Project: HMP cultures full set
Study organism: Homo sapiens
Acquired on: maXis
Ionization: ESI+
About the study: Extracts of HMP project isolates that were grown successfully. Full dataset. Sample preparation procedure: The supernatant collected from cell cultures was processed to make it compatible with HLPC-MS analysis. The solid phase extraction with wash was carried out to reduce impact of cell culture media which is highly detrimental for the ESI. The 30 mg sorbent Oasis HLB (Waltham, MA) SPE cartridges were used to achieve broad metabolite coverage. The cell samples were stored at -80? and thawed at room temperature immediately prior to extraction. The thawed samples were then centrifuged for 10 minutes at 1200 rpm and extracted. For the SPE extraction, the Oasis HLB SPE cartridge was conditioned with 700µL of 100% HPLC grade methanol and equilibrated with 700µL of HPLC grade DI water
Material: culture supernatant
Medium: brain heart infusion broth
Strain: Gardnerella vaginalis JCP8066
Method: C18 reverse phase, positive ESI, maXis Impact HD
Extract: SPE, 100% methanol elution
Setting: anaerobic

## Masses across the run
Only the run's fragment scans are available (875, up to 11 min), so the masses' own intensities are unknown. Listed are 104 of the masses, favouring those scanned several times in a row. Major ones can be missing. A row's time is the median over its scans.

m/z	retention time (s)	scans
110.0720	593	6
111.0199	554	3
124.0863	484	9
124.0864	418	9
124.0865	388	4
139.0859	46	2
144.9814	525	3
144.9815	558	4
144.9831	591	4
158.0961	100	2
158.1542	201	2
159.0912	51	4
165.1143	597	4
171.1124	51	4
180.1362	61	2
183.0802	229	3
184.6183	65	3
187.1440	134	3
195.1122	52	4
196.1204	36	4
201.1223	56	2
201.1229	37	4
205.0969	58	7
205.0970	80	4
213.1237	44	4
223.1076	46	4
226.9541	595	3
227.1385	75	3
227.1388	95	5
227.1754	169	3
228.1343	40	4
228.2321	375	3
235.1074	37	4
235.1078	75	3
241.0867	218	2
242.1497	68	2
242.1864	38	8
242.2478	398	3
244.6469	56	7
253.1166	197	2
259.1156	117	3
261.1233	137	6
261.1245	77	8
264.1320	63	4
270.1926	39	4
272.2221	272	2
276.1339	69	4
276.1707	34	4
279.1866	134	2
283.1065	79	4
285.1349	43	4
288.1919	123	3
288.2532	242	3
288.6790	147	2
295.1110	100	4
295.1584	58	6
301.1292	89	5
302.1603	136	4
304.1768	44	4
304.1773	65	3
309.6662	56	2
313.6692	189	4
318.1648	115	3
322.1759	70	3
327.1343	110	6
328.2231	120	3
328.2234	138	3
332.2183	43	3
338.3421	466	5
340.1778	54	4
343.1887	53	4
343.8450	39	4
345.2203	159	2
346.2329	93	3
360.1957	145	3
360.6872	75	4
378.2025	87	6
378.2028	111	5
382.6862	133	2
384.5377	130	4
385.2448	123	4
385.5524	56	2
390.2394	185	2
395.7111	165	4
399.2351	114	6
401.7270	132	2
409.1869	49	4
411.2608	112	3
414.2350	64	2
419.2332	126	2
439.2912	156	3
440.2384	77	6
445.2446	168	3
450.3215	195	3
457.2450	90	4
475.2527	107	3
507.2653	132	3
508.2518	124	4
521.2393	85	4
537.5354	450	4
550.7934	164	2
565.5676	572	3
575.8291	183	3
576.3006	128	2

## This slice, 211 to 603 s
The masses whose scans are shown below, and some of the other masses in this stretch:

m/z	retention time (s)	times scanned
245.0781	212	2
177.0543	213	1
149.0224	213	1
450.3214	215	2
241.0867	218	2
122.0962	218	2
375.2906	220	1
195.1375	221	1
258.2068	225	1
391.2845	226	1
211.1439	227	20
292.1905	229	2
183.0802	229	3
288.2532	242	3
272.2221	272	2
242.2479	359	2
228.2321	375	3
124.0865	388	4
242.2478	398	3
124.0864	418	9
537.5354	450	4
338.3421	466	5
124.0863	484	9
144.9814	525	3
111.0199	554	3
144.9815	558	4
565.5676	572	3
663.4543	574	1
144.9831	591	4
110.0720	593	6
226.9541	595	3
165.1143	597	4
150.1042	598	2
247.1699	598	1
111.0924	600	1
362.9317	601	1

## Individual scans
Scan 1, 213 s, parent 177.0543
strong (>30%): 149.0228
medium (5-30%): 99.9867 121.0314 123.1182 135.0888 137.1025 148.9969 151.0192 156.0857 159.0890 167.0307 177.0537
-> Tentatively Monoethyl phthalate, CCOC(=O)c1ccccc1C(=O)O (C10H10O4, [M+H-H2O]+). Confidence 0.56. Likely class: Benzene and substituted derivatives. This scan alone may not settle the call.
Possible structures for C10H10O4 [M+H-H2O]+ (probability): Monoethyl phthalate, CCOC(=O)c1ccccc1C(=O)O: 56%; not listed: 44%
Fragment ions: 149.0228: C8H5O3+ loss of C2H4; 177.0537: C10H9O3+ precursor

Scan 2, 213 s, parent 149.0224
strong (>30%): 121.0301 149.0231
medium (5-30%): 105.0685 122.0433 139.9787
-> Composition C8H5O3+; not identified further. This scan alone may not settle the call.

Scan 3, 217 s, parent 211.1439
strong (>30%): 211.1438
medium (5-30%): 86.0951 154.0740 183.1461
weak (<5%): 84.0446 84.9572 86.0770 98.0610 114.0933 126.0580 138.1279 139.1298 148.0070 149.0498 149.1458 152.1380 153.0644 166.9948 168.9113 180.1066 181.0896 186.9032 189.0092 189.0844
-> [M+H]+ of C11H18N2O2; a weak lead is Cyclo(proline-leucine), CC(C)CC1NC(=O)C2CCCN2C1=O or something close to it.

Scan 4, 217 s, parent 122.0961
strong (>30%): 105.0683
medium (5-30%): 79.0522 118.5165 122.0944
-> Composition C8H12N+; not identified further. Confidence 1.00.
Fragment ions: 105.0683: C8H9+ loss of NH3

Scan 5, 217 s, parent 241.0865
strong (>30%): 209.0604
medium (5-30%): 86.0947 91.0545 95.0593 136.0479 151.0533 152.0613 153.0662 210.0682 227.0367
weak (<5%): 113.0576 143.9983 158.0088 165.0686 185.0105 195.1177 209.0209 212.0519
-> Likely formula C15H12O3 ([M+H]+, ion C15H13O3+). This scan alone may not settle the call. Confidence 0.92.
Possible structures for C15H12O3 [M+H]+ (probability): Methyl 2-benzoylbenzoate, COC(=O)c1ccccc1C(=O)c1ccccc1: 35%; not listed: 65%
Fragment ions: 91.0545: C7H7+; 151.0533: C12H7+ loss of C3H6O3; 152.0613: C12H8+•; 209.0604: C14H9O2+ loss of CH4O

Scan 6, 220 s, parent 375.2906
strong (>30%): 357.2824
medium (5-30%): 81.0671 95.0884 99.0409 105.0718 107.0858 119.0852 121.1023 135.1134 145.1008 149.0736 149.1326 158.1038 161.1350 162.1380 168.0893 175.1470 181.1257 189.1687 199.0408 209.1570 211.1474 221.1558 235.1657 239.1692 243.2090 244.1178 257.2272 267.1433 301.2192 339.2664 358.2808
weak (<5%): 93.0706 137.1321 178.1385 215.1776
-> Composition C24H39O3+; not identified further.

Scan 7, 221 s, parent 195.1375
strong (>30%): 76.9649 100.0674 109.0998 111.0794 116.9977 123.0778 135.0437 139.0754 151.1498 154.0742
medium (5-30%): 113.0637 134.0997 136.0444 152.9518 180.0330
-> Composition C12H19O2+; not identified further. This scan alone may not settle the call.

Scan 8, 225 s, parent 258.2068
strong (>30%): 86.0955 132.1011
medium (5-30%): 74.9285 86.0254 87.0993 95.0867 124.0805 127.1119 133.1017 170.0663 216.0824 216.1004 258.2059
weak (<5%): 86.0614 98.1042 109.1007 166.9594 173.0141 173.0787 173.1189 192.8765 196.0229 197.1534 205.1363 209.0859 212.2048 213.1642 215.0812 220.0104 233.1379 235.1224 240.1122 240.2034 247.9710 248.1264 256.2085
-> Likely formula C14H27NO3 ([M+H]+, ion C14H28NO3+). Confidence 0.91. Likely class: Carboxylic acids and derivatives. This scan alone may not settle the call.
Possible structures for C14H27NO3 [M+H]+ (probability): Leu-C8:0, CCCCCCCC(=O)NC(CC(C)C)C(=O)O: 19%; 2-(3,5-dimethylhexanoylamino)hexanoic acid, CCCCC(NC(=O)CC(C)CC(C)C)C(=O)O: 3%; not listed: 78%
Fragment ions: 86.0955: C5H12N+; 109.1007: C8H13+; 127.1119: C8H15O+; 132.1011: C6H14NO2+; 258.2059: C14H28NO3+ precursor

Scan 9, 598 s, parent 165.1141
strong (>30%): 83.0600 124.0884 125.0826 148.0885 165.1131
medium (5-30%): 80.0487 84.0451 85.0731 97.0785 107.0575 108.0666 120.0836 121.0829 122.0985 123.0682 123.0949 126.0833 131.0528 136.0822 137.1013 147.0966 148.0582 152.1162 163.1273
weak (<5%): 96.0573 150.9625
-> Best ion formula, uncertain: C8H13N4+. This scan alone may not settle the call.

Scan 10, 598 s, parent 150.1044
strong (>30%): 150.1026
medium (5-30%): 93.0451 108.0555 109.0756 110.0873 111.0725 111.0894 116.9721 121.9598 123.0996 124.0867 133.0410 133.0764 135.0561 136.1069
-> Precursor loses NH3 to 133.0764. No confident formula. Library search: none.

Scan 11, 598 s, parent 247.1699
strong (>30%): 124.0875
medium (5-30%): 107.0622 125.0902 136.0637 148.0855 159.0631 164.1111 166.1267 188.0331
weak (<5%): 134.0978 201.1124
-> Best ion formula, uncertain: C16H23O2+. This scan alone may not settle the call. Confidence 0.87.

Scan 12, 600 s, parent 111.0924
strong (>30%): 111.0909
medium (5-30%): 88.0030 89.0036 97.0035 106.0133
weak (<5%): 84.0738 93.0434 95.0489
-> Composition C6H11N2+; not identified further. This scan alone may not settle the call.

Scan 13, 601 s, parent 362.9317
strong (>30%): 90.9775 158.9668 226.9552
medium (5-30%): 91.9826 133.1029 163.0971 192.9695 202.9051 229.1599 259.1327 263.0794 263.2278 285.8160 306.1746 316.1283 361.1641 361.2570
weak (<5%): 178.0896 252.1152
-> Likely salt cluster ion: C2H9O10SNa6+. Confidence 0.97.

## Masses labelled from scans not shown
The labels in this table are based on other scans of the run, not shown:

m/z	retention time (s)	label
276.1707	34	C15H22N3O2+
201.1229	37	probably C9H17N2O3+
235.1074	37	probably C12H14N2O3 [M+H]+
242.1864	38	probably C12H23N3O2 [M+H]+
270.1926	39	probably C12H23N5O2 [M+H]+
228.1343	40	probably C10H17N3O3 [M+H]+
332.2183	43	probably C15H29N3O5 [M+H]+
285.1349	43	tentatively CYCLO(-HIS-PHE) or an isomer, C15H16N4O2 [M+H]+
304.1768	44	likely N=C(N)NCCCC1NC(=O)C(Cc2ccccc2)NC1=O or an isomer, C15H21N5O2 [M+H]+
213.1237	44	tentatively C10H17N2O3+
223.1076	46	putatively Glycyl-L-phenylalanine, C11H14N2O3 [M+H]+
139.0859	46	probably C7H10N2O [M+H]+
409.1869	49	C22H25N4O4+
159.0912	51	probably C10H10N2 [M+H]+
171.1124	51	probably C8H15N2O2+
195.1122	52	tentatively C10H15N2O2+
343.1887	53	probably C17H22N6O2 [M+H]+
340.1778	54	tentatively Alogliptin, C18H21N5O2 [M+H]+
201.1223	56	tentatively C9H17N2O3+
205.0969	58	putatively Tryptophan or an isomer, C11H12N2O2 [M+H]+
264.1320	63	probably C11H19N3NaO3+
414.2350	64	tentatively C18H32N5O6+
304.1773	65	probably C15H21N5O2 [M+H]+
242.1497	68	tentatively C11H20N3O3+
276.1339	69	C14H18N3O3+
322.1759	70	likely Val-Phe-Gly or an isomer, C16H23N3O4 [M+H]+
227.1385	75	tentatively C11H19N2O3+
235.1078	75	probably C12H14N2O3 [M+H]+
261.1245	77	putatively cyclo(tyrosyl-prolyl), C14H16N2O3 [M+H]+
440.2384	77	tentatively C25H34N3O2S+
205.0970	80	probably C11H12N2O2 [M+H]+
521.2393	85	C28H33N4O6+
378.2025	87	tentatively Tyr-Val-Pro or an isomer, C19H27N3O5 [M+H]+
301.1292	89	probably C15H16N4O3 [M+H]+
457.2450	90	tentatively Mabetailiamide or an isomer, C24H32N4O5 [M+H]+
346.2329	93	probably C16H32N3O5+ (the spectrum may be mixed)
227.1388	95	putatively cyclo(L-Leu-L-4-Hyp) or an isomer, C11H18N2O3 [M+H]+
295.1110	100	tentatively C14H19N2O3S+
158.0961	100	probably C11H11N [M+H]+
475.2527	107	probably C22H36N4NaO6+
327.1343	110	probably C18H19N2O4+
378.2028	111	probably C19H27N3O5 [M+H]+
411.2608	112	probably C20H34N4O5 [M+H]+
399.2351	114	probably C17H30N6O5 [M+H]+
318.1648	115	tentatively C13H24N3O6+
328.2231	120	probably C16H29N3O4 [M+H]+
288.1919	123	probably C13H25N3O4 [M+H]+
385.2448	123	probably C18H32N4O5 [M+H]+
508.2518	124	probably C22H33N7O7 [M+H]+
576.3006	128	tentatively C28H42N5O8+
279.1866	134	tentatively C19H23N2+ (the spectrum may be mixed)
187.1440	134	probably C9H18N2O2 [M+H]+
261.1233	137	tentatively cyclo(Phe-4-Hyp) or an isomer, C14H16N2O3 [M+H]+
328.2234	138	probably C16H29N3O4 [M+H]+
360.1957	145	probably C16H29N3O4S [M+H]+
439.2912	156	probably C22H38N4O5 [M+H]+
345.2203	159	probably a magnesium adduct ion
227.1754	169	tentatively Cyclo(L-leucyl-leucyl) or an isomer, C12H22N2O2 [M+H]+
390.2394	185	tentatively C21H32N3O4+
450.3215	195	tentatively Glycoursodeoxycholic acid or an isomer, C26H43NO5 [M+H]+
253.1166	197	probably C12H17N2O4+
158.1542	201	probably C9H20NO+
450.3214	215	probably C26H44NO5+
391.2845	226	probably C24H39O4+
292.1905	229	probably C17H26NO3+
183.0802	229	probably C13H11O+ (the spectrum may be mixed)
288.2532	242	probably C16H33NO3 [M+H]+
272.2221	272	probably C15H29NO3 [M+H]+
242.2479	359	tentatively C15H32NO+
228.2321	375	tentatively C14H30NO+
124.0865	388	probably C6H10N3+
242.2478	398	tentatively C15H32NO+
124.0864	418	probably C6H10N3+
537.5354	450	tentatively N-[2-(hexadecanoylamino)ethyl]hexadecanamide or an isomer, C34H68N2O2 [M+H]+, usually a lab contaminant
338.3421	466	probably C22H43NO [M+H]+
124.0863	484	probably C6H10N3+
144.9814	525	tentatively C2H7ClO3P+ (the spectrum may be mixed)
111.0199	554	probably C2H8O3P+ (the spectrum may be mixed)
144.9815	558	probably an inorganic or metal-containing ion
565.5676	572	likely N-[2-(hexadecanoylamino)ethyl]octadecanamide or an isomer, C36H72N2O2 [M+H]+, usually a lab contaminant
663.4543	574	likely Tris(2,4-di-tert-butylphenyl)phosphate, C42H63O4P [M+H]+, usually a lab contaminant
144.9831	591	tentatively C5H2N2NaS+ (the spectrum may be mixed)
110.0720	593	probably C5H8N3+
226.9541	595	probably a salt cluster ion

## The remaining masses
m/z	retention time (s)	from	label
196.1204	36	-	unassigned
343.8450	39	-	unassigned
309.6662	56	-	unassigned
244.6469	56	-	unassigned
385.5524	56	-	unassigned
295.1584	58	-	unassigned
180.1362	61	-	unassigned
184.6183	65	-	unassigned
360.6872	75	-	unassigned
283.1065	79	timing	probably [M+Na]+ of the molecule that gives 261.1245 (putatively cyclo(tyrosyl-prolyl))
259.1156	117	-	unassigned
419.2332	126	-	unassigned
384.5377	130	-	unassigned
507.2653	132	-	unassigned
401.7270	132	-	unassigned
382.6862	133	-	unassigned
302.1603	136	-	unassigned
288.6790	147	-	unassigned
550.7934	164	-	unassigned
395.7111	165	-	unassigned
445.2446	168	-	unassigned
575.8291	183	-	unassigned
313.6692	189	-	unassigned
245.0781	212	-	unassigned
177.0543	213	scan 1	tentatively Monoethyl phthalate, C10H10O4 [M+H-H2O]+, usually a lab contaminant
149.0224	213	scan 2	probably C8H5O3+
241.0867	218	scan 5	probably C15H12O3 [M+H]+
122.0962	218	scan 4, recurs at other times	C8H12N+ (perhaps background, or a peak's tail)
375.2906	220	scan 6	probably C24H39O3+
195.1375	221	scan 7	probably C12H19O2+
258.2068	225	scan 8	probably C14H27NO3 [M+H]+
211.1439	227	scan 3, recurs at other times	tentatively Cyclo(proline-leucine) or an isomer, C11H18N2O2 [M+H]+ (perhaps background, or a peak's tail)
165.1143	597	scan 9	tentatively C8H13N4+
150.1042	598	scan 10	unassigned
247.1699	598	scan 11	tentatively C16H23O2+
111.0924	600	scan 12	probably C6H11N2+
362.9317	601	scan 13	probably a salt cluster ion

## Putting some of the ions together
- At 77 s, 2 masses probably come from one molecule, putatively cyclo(tyrosyl-prolyl) (C14H16N2O3): 261.1245 [M+H]+ and 283.1065 [M+Na]+.